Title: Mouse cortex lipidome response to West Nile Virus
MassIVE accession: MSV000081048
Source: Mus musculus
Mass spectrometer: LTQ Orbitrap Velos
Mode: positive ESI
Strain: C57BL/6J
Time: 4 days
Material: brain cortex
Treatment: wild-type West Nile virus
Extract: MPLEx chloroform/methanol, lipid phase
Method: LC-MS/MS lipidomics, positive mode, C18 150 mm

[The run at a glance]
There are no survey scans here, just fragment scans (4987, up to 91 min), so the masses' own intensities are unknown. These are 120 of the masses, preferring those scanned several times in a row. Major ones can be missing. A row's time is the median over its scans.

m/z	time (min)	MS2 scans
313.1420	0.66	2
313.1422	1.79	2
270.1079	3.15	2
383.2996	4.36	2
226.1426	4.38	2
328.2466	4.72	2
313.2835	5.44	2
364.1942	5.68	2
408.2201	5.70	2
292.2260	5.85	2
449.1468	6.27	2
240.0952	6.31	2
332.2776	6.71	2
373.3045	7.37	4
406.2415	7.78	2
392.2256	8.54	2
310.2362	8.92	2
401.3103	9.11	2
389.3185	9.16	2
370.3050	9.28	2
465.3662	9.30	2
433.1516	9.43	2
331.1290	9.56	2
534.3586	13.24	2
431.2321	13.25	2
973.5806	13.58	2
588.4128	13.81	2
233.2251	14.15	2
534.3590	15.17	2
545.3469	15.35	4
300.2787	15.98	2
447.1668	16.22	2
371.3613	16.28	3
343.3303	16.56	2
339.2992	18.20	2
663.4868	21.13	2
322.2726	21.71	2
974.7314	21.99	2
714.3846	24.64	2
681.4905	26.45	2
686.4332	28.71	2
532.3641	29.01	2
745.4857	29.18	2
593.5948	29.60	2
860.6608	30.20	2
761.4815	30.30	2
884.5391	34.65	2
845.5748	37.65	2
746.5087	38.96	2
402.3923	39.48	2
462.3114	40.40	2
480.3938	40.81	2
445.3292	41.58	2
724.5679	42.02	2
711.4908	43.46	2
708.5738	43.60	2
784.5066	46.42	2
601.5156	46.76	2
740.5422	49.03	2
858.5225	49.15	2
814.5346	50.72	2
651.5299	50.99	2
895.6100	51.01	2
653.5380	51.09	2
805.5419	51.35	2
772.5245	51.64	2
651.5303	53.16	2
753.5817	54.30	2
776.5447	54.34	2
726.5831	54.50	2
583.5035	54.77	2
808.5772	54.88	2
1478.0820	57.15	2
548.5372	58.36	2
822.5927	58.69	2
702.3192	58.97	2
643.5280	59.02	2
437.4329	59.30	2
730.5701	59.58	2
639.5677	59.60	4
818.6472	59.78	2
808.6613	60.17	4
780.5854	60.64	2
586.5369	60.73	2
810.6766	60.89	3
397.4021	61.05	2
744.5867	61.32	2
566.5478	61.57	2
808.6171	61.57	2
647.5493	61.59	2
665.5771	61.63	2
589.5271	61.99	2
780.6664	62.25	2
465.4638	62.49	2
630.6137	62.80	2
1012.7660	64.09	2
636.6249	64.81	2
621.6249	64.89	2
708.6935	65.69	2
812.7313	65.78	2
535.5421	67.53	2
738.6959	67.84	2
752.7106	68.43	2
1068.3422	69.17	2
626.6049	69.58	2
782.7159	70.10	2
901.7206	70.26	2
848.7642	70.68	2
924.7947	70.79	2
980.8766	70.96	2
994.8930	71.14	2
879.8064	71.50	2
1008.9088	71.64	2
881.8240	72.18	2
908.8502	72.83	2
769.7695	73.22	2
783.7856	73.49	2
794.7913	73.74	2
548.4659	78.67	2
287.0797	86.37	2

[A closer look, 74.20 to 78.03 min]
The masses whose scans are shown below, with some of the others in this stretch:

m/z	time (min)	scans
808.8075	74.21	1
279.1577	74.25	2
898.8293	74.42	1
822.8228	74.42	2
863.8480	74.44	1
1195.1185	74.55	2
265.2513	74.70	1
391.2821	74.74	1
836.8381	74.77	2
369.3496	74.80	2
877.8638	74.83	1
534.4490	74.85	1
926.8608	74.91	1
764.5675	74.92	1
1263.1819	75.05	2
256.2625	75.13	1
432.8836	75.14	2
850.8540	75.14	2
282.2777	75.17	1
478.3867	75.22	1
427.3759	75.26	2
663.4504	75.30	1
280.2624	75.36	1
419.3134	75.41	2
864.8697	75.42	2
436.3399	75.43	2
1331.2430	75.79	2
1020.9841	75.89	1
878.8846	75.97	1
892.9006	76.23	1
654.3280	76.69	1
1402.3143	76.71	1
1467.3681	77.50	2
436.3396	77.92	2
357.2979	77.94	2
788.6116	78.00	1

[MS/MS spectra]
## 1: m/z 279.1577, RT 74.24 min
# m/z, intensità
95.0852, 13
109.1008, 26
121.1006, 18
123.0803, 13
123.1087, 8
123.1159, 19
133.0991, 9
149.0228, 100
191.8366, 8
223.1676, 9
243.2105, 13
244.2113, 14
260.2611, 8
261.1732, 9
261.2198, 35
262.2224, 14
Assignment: C16H23O4+; most likely C16H22O4 as [M+H]+. No structure assigned. A better scan would help confirm this.
Peak formulas, by exact mass:
  m/z 95.0852 C7H11+
  m/z 109.1008 C8H13+
  m/z 121.1006 C9H13+
  m/z 123.0803 C8H11O+
  m/z 123.1159 C9H15+
  m/z 149.0228 C8H5O3+
  m/z 223.1676 C14H23O2+ (loss of C2O2)

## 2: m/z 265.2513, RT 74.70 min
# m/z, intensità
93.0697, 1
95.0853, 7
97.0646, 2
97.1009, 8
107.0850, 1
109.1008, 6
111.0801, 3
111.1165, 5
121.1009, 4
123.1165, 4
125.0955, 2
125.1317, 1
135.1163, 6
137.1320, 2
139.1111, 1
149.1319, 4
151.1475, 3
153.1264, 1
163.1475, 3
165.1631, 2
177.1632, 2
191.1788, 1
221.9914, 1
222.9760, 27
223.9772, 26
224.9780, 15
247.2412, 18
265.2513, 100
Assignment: Ion formula C18H33O+; adduct and structure open.
Peak formulas, by exact mass:
  m/z 93.0697 C7H9+
  m/z 95.0853 C7H11+
  m/z 97.0646 C6H9O+
  m/z 97.1009 C7H13+
  m/z 107.0850 C8H11+
  m/z 109.1008 C8H13+
  m/z 111.0801 C7H11O+
  m/z 111.1165 C8H15+
  m/z 121.1009 C9H13+
  m/z 123.1165 C9H15+
  m/z 125.0955 C8H13O+
  m/z 135.1163 C10H15+
  m/z 137.1320 C10H17+
  m/z 139.1111 C9H15O+
  m/z 149.1319 C11H17+
  m/z 151.1475 C11H19+
  m/z 163.1475 C12H19+
  m/z 165.1631 C12H21+
  m/z 177.1632 C13H21+ (loss of C5H12O)
  m/z 191.1788 C14H23+ (loss of C4H10O)
  m/z 247.2412 C18H31+ (loss of H2O)
  m/z 265.2513 precursor

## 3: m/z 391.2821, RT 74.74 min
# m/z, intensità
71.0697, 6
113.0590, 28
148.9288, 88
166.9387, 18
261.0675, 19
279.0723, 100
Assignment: Ion formula probably C24H39O4+. A better scan would help confirm this. Much of the strong signal is not assigned to this ion.

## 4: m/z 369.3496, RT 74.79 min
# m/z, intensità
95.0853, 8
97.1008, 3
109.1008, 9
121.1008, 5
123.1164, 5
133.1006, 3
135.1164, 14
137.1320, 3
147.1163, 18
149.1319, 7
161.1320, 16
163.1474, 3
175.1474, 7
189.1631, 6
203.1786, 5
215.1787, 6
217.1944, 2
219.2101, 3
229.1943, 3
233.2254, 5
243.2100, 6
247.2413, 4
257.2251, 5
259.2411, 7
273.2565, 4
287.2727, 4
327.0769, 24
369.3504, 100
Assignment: Ion formula C27H45+; adduct and structure open. Likely class: Steroids and steroid derivatives.
Peak formulas, by exact mass:
  m/z 95.0853 C7H11+
  m/z 97.1008 C7H13+
  m/z 109.1008 C8H13+
  m/z 121.1008 C9H13+
  m/z 123.1164 C9H15+
  m/z 133.1006 C10H13+
  m/z 135.1164 C10H15+
  m/z 137.1320 C10H17+
  m/z 147.1163 C11H15+
  m/z 149.1319 C11H17+
  m/z 161.1320 C12H17+
  m/z 163.1474 C12H19+
  m/z 175.1474 C13H19+
  m/z 189.1631 C14H21+
  m/z 203.1786 C15H23+
  m/z 215.1787 C16H23+
  m/z 217.1944 C16H25+
  m/z 219.2101 C16H27+
  m/z 229.1943 C17H25+
  m/z 233.2254 C17H29+
  m/z 243.2100 C18H27+
  m/z 247.2413 C18H31+
  m/z 257.2251 C19H29+
  m/z 259.2411 C19H31+
  m/z 273.2565 C20H33+ (loss of C7H12)
  m/z 287.2727 C21H35+ (loss of C6H10)
  m/z 369.3504 precursor

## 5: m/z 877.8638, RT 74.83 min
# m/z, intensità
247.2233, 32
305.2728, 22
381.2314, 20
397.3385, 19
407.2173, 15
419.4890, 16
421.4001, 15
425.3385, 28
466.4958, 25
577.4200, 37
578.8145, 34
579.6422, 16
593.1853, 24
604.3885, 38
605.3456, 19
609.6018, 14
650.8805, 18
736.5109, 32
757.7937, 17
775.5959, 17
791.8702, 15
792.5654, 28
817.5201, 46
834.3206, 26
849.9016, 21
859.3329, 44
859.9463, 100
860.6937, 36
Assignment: Ion formula probably C56H113N2O4+. This ion alone may not settle the call. Much of the strong signal is not assigned to this ion.

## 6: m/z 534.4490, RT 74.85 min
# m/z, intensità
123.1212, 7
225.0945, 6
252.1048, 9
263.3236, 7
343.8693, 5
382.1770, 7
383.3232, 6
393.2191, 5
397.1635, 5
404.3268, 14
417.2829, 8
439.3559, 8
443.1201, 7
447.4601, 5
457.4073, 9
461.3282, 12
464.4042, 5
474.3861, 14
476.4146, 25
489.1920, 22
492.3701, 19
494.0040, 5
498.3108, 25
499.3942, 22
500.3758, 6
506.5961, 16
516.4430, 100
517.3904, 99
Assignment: Ion formula probably C33H60NO4+. A better scan would help confirm this. Much of the strong signal is not assigned to this ion.

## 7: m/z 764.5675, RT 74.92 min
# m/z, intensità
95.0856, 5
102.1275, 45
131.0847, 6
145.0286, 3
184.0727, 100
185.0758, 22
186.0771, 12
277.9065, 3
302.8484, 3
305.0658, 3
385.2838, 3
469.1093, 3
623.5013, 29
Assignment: Low-mass fragments fit 131.0847 C10H11+, 102.1275 C6H16N+, 95.0856 C7H11+.

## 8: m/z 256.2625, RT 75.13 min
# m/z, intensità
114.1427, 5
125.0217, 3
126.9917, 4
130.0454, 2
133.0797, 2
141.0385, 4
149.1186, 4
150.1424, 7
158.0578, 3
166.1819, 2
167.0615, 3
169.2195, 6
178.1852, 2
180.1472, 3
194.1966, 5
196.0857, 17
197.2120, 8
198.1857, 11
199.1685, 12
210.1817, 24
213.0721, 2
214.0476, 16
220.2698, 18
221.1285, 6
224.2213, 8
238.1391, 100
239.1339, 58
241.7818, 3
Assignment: Ion formula probably C16H34NO+. A better scan would help confirm this. Much of the strong signal is not assigned to this ion.

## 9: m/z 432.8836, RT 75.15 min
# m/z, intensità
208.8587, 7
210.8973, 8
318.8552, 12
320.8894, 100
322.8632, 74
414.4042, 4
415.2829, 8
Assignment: Likely inorganic or metal-containing ion. A better scan would help confirm this.

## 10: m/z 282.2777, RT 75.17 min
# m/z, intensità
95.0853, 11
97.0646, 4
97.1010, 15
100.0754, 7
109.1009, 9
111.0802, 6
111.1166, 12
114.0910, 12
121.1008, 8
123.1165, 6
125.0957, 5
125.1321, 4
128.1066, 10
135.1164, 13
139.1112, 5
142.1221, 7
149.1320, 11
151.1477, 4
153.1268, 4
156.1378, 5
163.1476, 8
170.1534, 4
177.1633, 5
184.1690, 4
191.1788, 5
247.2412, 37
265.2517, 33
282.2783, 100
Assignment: Tentatively the lipid FA 18:1 amide (C18H35NO, [M+H]+).
Peak formulas, by exact mass:
  m/z 95.0853 C7H11+
  m/z 97.0646 C6H9O+
  m/z 97.1010 C7H13+
  m/z 100.0754 C5H10NO+
  m/z 109.1009 C8H13+
  m/z 111.0802 C7H11O+
  m/z 111.1166 C8H15+
  m/z 114.0910 C6H12NO+
  m/z 121.1008 C9H13+
  m/z 123.1165 C9H15+
  m/z 125.0957 C8H13O+
  m/z 125.1321 C9H17+
  m/z 128.1066 C7H14NO+
  m/z 135.1164 C10H15+
  m/z 139.1112 C9H15O+
  m/z 142.1221 C8H16NO+
  m/z 149.1320 C11H17+
  m/z 151.1477 C11H19+
  m/z 153.1268 C10H17O+
  m/z 156.1378 C9H18NO+
  m/z 170.1534 C10H20NO+
  m/z 184.1690 C11H22NO+ (loss of C7H14)
  m/z 247.2412 C18H31+ (loss of H2O + NH3)
  m/z 265.2517 C18H33O+ (loss of NH3)
  m/z 282.2783 precursor

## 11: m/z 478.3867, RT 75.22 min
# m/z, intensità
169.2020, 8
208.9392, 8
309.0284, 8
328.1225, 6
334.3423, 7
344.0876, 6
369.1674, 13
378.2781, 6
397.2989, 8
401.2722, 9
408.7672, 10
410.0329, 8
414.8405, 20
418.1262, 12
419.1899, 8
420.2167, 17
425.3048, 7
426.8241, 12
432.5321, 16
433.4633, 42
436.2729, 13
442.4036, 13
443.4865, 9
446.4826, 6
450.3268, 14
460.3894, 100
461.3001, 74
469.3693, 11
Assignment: Ion formula probably C29H52NO4+. Much of the strong signal is not assigned to this ion.

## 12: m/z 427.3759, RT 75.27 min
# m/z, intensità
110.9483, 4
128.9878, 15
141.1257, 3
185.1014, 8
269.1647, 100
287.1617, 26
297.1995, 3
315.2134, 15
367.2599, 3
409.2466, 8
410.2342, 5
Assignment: Ion formula C26H51O4+; adduct and structure open. A better scan would help confirm this. Much of the strong signal is not assigned to this ion.

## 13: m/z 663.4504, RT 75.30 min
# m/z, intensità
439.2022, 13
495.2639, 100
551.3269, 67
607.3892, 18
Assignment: Likely Tris(2,4-di-tert-butylphenyl)phosphate, CC(C)(C)c1ccc(OP(=O)(Oc2ccc(C(C)(C)C)cc2C(C)(C)C)Oc2ccc(C(C)(C)C)cc2C(C)(C)C)c(C(C)(C)C)c1 (C42H63O4P, [M+H]+).
Peak formulas, by exact mass:
  m/z 439.2022 C26H32O4P+
  m/z 495.2639 C30H40O4P+
  m/z 551.3269 C34H48O4P+
  m/z 607.3892 C38H56O4P+ (loss of C4H8)
Candidates for C42H63O4P [M+H]+, with the chance of each:
  Tris(2,4-di-tert-butylphenyl)phosphate, CC(C)(C)c1ccc(OP(=O)(Oc2ccc(C(C)(C)C)cc2C(C)(C)C)Oc2ccc(C(C)(C)C)cc2C(C)(C)C)c(C(C)(C)C)c1 80%
  tris(3,5-ditert-butylphenyl) phosphate, CC(C)(C)c1cc(OP(=O)(Oc2cc(C(C)(C)C)cc(C(C)(C)C)c2)Oc2cc(C(C)(C)C)cc(C(C)(C)C)c2)cc(C(C)(C)C)c1 4%
  none of these 16%

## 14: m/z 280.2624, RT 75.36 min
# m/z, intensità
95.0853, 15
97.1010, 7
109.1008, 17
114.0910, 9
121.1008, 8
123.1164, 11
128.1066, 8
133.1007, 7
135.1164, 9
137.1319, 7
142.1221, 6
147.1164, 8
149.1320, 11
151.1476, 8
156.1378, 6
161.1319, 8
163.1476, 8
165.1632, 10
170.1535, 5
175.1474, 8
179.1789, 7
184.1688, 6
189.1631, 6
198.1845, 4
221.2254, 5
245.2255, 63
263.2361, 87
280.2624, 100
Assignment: Tentatively the lipid FA 18:2 amide (C18H33NO, [M+H]+).
Peak formulas, by exact mass:
  m/z 95.0853 C7H11+
  m/z 97.1010 C7H13+
  m/z 109.1008 C8H13+
  m/z 114.0910 C6H12NO+
  m/z 121.1008 C9H13+
  m/z 123.1164 C9H15+
  m/z 128.1066 C7H14NO+
  m/z 133.1007 C10H13+
  m/z 135.1164 C10H15+
  m/z 137.1319 C10H17+
  m/z 142.1221 C8H16NO+
  m/z 147.1164 C11H15+
  m/z 149.1320 C11H17+
  m/z 151.1476 C11H19+
  m/z 156.1378 C9H18NO+
  m/z 163.1476 C12H19+
  m/z 165.1632 C12H21+
  m/z 170.1535 C10H20NO+
  m/z 179.1789 C13H23+
  m/z 184.1688 C11H22NO+ (loss of C7H12)
  m/z 198.1845 C12H24NO+ (loss of C6H10)
  m/z 221.2254 C16H29+ (loss of C2H5NO)
  m/z 245.2255 C18H29+ (loss of H2O + NH3)
  m/z 263.2361 C18H31O+ (loss of NH3)
  m/z 280.2624 precursor

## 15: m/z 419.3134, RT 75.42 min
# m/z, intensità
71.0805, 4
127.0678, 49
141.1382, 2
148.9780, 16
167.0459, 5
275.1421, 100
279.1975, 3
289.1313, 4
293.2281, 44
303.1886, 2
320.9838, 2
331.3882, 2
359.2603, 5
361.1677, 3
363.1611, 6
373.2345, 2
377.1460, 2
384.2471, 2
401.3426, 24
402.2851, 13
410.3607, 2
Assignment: Ion formula probably C26H43O4+. A better scan would help confirm this. Much of the strong signal is not assigned to this ion.

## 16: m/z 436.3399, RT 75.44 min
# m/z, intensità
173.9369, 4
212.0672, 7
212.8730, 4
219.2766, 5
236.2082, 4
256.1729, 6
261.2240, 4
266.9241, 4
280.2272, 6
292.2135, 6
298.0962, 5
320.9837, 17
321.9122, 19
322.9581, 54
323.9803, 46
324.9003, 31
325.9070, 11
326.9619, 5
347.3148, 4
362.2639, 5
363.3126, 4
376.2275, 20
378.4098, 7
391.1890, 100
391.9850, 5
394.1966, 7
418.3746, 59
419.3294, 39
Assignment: Ion formula probably C26H46NO4+. Much of the strong signal is not assigned to this ion.

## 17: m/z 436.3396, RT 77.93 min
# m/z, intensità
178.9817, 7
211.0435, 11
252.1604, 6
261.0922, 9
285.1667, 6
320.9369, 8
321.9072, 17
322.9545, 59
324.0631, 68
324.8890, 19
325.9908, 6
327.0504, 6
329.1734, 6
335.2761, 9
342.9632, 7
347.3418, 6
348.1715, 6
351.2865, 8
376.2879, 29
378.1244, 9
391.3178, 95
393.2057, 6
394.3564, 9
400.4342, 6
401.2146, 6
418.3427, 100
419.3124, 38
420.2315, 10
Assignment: Ion formula probably C26H46NO4+.

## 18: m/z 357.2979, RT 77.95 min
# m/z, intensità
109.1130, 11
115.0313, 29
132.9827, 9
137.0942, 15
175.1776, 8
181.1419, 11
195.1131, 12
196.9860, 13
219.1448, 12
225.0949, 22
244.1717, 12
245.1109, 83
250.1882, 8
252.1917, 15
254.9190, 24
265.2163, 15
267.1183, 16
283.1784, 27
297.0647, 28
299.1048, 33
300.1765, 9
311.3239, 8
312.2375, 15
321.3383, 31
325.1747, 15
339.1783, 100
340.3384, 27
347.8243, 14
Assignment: Ion formula C21H41O4+; adduct and structure open. A better scan would help confirm this. Much of the strong signal is not assigned to this ion.

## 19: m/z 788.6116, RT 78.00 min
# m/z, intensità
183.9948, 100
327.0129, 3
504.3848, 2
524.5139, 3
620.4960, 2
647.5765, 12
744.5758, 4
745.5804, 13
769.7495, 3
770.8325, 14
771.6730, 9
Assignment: Tentatively the lipid PC 36:1 (C44H86NO8P, [M+H]+).

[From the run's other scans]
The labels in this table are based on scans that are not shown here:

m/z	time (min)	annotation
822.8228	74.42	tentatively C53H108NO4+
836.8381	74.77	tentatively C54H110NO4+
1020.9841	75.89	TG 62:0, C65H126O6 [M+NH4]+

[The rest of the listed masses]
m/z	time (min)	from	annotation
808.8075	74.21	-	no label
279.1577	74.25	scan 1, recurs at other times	probably C16H22O4 [M+H]+ (perhaps background, or a peak's tail)
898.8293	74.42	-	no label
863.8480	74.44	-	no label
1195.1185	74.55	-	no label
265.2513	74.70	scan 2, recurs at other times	C18H33O+ (perhaps background, or a peak's tail)
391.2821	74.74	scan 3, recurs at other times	tentatively C24H39O4+ (the spectrum may be mixed) (perhaps background, or a peak's tail)
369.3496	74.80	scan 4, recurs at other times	C27H45+ (perhaps background, or a peak's tail)
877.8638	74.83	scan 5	tentatively C56H113N2O4+ (the spectrum may be mixed)
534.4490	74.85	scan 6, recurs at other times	tentatively C33H60NO4+ (the spectrum may be mixed) (perhaps background, or a peak's tail)
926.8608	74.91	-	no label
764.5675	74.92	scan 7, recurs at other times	no label (perhaps background, or a peak's tail)
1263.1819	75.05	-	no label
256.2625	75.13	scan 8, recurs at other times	tentatively C16H34NO+ (the spectrum may be mixed) (perhaps background, or a peak's tail)
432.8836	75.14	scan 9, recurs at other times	probably an inorganic or metal-containing ion (perhaps background, or a peak's tail)
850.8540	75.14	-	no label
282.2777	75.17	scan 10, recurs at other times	tentatively FA 18:1 amide, C18H35NO [M+H]+, usually a lab contaminant (perhaps background, or a peak's tail)
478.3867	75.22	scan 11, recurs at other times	tentatively C29H52NO4+ (the spectrum may be mixed) (perhaps background, or a peak's tail)
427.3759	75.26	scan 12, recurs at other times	probably C26H51O4+ (the spectrum may be mixed) (perhaps background, or a peak's tail)
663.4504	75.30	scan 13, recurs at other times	likely Tris(2,4-di-tert-butylphenyl)phosphate, C42H63O4P [M+H]+, usually a lab contaminant (perhaps background, or a peak's tail)
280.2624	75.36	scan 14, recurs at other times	tentatively FA 18:2 amide, C18H33NO [M+H]+ (perhaps background, or a peak's tail)
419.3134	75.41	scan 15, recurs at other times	tentatively C26H43O4+ (the spectrum may be mixed) (perhaps background, or a peak's tail)
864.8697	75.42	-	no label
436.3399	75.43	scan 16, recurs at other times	tentatively C26H46NO4+ (the spectrum may be mixed) (perhaps background, or a peak's tail)
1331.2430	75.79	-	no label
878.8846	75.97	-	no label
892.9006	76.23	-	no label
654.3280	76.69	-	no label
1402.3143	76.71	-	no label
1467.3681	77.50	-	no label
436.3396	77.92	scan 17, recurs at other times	tentatively C26H46NO4+ (perhaps background, or a peak's tail)
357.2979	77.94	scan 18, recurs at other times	probably C21H41O4+ (the spectrum may be mixed) (perhaps background, or a peak's tail)
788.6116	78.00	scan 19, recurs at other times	tentatively PC 36:1, C44H86NO8P [M+H]+ (perhaps background, or a peak's tail)